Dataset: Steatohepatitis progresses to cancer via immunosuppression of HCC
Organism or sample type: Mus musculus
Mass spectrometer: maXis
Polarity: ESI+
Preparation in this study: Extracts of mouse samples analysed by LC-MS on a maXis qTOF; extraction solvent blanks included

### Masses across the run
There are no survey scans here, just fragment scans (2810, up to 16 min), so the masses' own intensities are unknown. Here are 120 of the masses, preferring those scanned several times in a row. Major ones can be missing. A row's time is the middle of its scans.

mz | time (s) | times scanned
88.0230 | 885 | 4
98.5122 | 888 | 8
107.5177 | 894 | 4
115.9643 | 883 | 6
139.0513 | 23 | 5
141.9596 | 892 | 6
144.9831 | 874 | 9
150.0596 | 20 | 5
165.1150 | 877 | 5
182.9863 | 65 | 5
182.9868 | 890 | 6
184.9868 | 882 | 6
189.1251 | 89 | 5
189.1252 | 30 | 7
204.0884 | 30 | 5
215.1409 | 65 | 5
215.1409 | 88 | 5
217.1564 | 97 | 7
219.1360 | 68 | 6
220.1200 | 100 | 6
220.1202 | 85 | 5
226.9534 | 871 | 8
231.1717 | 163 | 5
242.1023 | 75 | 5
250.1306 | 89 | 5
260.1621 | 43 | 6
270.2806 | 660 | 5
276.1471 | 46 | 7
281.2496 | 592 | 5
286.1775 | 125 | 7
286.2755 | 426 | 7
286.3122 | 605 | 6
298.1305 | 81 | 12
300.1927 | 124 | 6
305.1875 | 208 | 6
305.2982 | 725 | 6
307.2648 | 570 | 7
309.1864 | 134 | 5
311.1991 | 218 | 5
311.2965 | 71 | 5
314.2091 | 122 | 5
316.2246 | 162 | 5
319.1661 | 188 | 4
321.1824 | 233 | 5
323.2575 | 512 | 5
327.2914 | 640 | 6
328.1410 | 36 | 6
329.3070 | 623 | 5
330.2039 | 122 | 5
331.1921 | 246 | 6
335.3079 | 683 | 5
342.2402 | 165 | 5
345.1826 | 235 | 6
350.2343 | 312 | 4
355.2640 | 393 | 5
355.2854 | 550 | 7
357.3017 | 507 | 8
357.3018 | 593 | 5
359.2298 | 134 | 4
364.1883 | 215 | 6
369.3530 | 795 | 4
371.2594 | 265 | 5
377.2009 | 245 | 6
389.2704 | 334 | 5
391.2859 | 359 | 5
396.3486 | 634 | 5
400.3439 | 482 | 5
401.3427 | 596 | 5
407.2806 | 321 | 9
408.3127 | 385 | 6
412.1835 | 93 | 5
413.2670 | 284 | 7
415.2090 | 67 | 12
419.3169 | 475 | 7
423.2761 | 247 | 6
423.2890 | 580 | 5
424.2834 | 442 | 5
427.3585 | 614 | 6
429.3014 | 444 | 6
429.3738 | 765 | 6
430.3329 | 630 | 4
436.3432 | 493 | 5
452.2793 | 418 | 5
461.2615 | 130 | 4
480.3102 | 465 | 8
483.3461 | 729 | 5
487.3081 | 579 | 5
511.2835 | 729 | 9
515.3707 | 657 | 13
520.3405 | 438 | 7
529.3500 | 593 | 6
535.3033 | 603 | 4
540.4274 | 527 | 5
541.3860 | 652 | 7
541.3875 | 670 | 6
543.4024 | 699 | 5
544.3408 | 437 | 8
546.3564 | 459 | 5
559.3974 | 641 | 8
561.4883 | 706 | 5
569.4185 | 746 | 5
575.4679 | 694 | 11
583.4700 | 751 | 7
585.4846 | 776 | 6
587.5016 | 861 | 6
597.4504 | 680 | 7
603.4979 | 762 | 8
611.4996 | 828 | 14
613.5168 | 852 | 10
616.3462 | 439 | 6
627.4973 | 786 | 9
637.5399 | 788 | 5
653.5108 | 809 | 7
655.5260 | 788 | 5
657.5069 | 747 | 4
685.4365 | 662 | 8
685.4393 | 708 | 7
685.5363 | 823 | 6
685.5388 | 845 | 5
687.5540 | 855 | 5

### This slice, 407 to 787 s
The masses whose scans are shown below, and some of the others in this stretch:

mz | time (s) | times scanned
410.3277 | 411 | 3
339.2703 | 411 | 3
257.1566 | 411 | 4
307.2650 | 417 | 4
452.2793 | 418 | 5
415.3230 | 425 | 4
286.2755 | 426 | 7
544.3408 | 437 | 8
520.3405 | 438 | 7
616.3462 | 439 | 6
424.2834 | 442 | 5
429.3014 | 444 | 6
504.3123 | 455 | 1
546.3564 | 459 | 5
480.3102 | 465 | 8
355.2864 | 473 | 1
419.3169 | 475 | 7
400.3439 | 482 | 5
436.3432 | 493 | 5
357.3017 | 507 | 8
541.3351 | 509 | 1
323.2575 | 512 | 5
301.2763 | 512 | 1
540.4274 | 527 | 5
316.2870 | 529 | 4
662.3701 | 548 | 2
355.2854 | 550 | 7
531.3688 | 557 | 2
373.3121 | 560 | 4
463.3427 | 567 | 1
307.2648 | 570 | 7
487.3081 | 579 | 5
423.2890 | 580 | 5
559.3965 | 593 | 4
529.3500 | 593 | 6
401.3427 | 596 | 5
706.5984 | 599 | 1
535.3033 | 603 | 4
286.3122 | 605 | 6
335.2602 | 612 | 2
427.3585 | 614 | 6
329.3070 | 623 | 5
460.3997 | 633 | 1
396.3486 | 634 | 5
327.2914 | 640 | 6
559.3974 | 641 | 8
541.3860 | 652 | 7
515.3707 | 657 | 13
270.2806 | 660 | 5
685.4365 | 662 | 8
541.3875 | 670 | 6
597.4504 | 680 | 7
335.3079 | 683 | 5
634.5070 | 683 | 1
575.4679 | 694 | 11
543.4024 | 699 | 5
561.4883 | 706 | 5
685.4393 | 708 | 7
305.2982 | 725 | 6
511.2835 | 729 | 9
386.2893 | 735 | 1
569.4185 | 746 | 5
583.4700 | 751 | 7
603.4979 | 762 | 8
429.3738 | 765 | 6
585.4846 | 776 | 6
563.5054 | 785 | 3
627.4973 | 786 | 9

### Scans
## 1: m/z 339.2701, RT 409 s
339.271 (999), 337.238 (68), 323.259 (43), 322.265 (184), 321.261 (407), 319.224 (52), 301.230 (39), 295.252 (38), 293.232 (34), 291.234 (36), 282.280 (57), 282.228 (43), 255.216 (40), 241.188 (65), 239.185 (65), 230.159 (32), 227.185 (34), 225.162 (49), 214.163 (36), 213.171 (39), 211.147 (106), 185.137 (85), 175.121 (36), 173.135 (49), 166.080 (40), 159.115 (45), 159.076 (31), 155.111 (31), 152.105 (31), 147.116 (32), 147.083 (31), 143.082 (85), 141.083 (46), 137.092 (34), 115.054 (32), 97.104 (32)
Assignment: Best ion formula, uncertain: C24H35O+.
Peak assignments:
  115.054 = C9H7+
  147.116 = C11H15+
  173.135 = C13H17+
  211.147 = C16H19+
  321.261 = C24H33+ (loss of H2O)
  339.271 = precursor

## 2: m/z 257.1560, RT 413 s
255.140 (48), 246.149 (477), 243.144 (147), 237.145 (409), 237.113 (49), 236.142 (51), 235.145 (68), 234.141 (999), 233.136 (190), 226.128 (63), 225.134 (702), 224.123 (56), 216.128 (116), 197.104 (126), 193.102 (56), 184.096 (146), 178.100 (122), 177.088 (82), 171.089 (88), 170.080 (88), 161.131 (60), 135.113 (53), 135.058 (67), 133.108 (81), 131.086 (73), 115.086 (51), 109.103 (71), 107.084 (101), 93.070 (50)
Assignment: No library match. No confident formula. By mass alone: 115.086 C5H11N2O+, 109.103 C8H13+.

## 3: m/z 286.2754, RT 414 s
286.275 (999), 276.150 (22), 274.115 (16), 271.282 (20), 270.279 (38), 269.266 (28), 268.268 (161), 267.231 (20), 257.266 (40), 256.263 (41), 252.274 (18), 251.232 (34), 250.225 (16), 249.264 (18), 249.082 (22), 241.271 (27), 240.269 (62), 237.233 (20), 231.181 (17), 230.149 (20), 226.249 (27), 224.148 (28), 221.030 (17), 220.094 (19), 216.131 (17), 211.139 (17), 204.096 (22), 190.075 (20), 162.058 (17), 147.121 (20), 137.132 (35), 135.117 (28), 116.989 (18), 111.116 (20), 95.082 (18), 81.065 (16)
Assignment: Best ion formula, uncertain: C17H36NO2+.

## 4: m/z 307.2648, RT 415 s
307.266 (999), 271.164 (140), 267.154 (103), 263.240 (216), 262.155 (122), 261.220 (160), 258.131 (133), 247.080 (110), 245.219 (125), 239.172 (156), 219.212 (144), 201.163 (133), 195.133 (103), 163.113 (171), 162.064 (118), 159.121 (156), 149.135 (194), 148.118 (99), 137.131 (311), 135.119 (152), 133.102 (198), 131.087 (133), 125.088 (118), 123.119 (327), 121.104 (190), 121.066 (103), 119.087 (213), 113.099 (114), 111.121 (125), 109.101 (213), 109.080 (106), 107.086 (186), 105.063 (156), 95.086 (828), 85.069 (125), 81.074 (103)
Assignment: Ion formula C20H35O2+; adduct and structure open.

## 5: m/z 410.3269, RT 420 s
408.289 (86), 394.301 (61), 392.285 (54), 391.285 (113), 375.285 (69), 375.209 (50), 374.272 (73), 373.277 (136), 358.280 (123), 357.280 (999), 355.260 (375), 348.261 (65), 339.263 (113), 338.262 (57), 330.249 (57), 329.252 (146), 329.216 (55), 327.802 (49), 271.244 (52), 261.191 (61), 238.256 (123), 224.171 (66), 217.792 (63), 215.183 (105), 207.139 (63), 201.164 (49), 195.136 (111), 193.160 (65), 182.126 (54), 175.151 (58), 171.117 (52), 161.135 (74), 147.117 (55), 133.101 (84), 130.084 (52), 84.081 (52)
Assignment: Tentatively ChenoDeoxyCholic acid, CC(CCC(=O)O)C1CCC2C3C(O)CC4CC(O)CCC4(C)C3CCC12C or a related isomer (C24H40O4, [M+NH4]+). Class: Steroids and steroid derivatives.
Peak assignments:
  133.101 = C10H13+
  147.117 = C11H15+
  171.117 = C13H15+
  193.160 = C13H21O+
  201.164 = C15H21+
  207.139 = C13H19O2+
  215.183 = C16H23+
  238.256 = C16H32N+
  329.252 = C22H33O2+
  357.280 = C24H37O2+ (loss of 2 H2O + NH3)
  394.301 = C23H40NO4+ (loss of CH4)
Candidates for C24H40O4 [M+NH4]+, with the chance of each:
  9% ChenoDeoxyCholic acid, CC(CCC(=O)O)C1CCC2C3C(O)CC4CC(O)CCC4(C)C3CCC12C
  4% Hyodeoxycholic acid, CC(CCC(=O)O)C1CCC2C3CC(O)C4CC(O)CCC4(C)C3CCC12C
  87% other

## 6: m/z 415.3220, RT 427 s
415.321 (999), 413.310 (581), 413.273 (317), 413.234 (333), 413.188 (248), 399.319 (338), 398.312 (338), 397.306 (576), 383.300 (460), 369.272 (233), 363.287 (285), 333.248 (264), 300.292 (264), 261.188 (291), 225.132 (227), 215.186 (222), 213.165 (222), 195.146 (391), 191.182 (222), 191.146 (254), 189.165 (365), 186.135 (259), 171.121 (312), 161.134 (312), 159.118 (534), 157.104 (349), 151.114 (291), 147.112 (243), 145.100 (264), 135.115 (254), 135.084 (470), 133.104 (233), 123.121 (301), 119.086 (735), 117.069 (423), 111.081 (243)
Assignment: Ion formula C27H43O3+; adduct and structure open.

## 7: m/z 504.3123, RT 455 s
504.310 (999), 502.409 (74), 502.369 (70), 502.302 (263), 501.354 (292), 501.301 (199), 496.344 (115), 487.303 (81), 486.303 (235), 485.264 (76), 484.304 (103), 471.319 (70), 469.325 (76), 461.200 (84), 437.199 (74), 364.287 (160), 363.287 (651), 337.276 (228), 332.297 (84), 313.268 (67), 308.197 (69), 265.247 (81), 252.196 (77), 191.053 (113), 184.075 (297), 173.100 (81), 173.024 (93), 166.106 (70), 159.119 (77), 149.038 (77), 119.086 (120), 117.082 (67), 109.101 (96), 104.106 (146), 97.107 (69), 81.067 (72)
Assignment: Best ion formula, uncertain: C25H47NO7P+.
Peak assignments:
  104.106 = C5H14NO+
  109.101 = C8H13+
  119.086 = C9H11+
  159.119 = C12H15+
  252.196 = C15H26NO2+
  308.197 = C14H31NO4P+
  332.297 = C22H38NO+
  337.276 = C21H37O3+
  486.303 = C25H45NO6P+ (loss of H2O)
  504.310 = precursor

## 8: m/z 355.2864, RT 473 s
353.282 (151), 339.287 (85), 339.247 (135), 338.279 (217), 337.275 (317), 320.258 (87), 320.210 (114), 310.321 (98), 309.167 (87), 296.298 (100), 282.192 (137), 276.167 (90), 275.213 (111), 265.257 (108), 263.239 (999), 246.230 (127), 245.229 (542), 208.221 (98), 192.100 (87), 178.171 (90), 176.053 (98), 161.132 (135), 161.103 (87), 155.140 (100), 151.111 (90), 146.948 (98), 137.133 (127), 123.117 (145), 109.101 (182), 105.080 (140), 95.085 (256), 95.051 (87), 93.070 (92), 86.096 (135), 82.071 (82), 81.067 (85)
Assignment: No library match. No confident formula. Mass differences fit H2O to 337.275. By mass alone: 86.096 C5H12N+.

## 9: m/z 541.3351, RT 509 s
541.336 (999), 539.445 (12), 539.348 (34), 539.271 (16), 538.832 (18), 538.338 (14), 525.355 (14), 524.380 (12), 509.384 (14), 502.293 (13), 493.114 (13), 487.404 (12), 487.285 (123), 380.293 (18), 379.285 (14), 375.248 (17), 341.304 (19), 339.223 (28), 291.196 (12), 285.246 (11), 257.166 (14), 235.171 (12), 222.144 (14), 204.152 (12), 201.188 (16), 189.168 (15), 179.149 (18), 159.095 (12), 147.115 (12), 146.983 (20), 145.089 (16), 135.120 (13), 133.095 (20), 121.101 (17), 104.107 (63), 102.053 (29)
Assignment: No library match. No confident formula. Mass differences fit C6H10O5 to 379.285. By mass alone: 104.107 C5H14NO+. Possible markers: 104.107 (choline).

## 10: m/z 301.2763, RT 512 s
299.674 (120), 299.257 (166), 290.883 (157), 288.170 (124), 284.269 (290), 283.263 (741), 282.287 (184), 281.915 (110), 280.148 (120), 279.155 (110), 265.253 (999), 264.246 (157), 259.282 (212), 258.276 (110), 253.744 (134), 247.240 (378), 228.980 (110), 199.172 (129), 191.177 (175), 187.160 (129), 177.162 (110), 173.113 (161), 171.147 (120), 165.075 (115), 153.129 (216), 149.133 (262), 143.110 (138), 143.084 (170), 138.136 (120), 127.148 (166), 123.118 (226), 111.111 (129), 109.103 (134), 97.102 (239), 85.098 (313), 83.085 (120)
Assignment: Best ion formula, uncertain: C18H37O3+.
Peak assignments:
  83.085 = C6H11+
  97.102 = C7H13+
  109.103 = C8H13+
  123.118 = C9H15+
  127.148 = C9H19+
  149.133 = C11H17+
  153.129 = C10H17O+
  199.172 = C12H23O2+
  265.253 = C18H33O+ (loss of 2 H2O)
  283.263 = C18H35O2+ (loss of H2O)
Candidates for C18H36O3 [M+H]+, with the chance of each:
  7% 10(S)-Hydroxyoctadecanoic acid, CCCCCCCCC(O)CCCCCCCCC(=O)O
  5% 8-hydroxyoctadecanoic acid, CCCCCCCCCCC(O)CCCCCCC(=O)O
  3% 11-Hydroxystearic acid, CCCCCCCC(O)CCCCCCCCCC(=O)O
  85% other

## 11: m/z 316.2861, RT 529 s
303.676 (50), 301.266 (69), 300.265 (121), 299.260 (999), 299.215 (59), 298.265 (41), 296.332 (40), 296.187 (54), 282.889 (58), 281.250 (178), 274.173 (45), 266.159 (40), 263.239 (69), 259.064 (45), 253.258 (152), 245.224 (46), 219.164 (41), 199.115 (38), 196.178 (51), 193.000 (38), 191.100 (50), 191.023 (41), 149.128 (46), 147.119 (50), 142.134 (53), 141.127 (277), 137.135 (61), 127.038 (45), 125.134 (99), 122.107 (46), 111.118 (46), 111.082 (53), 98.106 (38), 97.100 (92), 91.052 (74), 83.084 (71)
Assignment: Ion C18H38NO3+, likely [M+NH4]+ of C18H34O3; structure open.
Peak assignments:
  97.100 = C7H13+
  111.082 = C7H11O+
  111.118 = C8H15+
  125.134 = C9H17+
  141.127 = C9H17O+
  147.119 = C11H15+
  263.239 = C18H31O+ (loss of 2 H2O + NH3)
  281.250 = C18H33O2+ (loss of H2O + NH3)
  299.260 = C18H35O3+ (loss of NH3)

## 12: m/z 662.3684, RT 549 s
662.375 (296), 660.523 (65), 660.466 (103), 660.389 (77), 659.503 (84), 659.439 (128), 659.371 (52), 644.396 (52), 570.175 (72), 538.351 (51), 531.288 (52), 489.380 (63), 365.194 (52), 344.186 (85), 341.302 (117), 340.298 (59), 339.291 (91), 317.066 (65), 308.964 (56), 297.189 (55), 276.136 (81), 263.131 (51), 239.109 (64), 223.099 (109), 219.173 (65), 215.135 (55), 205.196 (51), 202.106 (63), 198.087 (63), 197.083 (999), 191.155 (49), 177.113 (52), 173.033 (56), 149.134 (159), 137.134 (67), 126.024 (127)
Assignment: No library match. No confident formula. By mass alone: 149.134 C11H17+, 137.134 C10H17+.

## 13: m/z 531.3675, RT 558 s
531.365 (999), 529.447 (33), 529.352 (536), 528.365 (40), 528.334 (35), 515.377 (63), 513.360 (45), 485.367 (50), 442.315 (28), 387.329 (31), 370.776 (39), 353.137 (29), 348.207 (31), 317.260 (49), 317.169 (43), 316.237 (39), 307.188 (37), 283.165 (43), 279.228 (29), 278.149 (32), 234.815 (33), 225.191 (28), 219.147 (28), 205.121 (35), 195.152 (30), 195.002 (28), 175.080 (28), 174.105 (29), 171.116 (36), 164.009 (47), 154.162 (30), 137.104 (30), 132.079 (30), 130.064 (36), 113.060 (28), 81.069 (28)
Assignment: Best ion formula, uncertain: C30H52NaO6+. This scan alone may not settle the call.

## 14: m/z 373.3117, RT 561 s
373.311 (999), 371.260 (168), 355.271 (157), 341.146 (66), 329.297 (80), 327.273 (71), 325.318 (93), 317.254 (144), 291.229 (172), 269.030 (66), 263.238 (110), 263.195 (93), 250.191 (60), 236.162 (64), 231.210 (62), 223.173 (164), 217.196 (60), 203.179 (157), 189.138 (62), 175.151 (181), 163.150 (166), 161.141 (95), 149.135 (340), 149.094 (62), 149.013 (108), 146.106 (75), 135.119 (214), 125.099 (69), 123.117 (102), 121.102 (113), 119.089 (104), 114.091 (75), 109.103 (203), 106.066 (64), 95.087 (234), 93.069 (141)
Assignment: Best ion formula, uncertain: C25H41O2+.

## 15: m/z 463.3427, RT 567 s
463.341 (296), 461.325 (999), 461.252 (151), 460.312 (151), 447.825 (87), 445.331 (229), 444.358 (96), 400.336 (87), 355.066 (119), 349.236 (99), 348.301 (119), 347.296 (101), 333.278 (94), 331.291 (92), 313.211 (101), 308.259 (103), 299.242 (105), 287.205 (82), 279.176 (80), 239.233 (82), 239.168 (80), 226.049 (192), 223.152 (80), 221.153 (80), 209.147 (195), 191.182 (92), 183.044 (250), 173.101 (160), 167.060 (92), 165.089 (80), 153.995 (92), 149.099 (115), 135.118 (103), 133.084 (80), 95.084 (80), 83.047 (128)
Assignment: Best ion formula, uncertain: C28H47O5+.

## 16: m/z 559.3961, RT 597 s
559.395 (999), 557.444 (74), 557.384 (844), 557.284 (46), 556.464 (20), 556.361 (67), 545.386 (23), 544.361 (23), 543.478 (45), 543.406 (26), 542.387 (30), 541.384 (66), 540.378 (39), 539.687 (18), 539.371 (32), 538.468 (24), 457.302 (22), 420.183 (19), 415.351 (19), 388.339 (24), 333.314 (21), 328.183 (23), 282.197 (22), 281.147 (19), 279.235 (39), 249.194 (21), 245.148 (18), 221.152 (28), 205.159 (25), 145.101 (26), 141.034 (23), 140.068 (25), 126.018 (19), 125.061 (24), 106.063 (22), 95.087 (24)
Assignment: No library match. Formula candidates: C29H55N2O8+ 0.63. The first would be C29H54N2O8 as [M+H]+. Under C29H55N2O8+: assigned ions: 541.384 C29H53N2O7+, 279.235 C18H31O2+.

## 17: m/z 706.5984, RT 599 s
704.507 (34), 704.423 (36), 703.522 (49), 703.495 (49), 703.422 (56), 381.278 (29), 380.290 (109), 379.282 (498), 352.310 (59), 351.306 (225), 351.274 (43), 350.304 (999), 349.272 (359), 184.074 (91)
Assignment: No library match. Formula candidates: C43H80NO6+ 0.28.

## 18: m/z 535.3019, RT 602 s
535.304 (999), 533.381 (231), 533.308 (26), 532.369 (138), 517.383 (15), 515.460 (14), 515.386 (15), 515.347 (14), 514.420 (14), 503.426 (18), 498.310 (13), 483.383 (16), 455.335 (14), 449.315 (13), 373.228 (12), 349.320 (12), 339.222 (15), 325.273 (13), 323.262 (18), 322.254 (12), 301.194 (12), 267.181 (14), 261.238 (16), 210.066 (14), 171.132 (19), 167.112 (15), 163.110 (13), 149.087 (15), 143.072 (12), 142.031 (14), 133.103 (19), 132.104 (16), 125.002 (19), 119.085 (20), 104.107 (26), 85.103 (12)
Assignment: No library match. No confident formula. By mass alone: 132.104 C6H14NO2+, 104.107 C5H14NO+, 85.103 C6H13+.

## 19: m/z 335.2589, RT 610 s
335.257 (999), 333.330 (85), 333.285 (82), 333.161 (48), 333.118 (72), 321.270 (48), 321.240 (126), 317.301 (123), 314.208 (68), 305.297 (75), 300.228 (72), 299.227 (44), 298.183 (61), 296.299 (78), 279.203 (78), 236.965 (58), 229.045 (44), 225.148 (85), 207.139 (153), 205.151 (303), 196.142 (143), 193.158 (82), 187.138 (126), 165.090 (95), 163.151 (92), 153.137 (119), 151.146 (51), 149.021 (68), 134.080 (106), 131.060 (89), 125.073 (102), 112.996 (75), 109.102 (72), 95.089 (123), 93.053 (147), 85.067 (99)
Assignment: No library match. No confident formula. By mass alone: 134.080 C5H12NO3+, 125.073 C6H9N2O+, 109.102 C8H13+.

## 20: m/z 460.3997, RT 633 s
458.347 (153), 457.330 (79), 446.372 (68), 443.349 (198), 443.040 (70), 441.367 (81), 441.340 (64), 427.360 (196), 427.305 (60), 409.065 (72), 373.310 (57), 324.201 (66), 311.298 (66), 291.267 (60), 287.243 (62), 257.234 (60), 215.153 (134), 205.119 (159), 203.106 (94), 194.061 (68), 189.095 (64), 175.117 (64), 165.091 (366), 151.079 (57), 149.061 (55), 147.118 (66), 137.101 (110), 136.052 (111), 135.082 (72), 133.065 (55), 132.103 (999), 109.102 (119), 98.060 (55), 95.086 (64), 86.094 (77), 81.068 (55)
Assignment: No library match. Formula candidates: C26H54NO5+ 0.38.

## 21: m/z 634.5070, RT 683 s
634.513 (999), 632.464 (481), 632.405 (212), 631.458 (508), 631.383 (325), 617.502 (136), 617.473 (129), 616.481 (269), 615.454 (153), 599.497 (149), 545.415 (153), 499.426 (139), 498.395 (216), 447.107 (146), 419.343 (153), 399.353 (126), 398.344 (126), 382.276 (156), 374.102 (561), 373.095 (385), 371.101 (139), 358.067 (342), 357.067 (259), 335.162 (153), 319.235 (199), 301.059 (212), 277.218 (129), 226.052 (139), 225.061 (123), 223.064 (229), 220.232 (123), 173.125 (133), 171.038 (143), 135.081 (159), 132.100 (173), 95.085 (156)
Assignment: Best ion formula, uncertain: C38H68NO6+. This scan alone may not settle the call.

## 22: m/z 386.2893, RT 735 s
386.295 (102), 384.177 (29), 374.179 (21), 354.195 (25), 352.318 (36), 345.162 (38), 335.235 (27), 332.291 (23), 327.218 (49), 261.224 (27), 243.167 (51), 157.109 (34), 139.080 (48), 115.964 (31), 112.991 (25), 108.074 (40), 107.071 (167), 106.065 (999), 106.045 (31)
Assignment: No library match. Formula candidates: C21H40NO5+ 0.20.

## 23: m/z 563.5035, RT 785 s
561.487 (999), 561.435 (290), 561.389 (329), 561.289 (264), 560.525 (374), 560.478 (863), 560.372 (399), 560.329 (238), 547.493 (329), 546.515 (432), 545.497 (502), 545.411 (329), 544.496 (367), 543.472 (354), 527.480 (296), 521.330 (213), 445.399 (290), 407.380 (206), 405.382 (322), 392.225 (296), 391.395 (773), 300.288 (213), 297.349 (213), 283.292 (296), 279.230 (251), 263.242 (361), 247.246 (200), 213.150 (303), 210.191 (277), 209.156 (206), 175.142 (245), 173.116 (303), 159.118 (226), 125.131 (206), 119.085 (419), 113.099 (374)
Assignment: Best ion formula, uncertain: C36H67O4+. This scan alone may not settle the call.

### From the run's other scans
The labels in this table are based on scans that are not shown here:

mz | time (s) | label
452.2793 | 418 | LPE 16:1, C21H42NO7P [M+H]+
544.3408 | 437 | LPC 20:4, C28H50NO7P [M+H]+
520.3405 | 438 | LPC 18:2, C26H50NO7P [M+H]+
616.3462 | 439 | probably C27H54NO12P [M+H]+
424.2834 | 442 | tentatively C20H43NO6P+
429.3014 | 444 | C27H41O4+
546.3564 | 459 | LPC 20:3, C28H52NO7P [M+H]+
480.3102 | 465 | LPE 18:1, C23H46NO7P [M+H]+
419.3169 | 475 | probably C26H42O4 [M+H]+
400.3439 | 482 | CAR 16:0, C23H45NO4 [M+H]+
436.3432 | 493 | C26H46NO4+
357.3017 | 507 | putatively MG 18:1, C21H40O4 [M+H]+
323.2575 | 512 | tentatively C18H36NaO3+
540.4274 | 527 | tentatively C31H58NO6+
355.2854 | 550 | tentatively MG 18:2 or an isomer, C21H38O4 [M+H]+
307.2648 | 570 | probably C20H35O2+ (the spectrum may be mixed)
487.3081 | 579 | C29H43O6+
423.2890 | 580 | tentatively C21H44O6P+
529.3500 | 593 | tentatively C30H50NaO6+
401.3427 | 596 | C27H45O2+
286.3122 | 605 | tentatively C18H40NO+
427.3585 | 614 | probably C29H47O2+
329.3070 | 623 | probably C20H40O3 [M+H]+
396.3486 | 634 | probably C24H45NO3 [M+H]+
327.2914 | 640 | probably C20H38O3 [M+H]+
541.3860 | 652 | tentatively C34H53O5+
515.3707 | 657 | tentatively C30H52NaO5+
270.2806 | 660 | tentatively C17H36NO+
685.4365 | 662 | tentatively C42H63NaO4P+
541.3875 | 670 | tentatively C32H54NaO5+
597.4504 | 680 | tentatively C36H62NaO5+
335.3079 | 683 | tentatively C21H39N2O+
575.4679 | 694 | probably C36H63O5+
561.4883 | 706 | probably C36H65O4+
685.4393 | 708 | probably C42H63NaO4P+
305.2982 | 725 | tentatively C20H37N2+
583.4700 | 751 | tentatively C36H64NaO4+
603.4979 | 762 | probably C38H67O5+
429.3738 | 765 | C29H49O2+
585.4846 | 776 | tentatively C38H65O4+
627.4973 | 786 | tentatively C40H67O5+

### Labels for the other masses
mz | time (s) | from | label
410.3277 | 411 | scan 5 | tentatively ChenoDeoxyCholic acid or an isomer, C24H40O4 [M+NH4]+
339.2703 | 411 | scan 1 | tentatively C24H35O+
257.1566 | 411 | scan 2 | unknown
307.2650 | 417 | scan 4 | probably C20H35O2+
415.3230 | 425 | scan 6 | probably C27H43O3+
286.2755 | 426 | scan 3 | tentatively C17H36NO2+
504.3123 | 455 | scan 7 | tentatively C25H47NO7P+
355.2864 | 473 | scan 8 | unknown
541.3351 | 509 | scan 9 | unknown
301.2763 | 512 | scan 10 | tentatively C18H37O3+
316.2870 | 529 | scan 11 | probably C18H34O3 [M+NH4]+
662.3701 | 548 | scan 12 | unknown
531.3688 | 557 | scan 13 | tentatively C30H52NaO6+
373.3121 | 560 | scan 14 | tentatively C25H41O2+
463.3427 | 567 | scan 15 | tentatively C28H47O5+
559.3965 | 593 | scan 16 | unknown
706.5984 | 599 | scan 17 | unknown
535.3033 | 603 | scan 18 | unknown
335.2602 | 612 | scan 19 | unknown
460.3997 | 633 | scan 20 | unknown
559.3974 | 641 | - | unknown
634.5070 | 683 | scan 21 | tentatively C38H68NO6+
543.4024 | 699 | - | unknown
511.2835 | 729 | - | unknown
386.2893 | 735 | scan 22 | unknown
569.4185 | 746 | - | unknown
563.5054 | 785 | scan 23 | tentatively C36H67O4+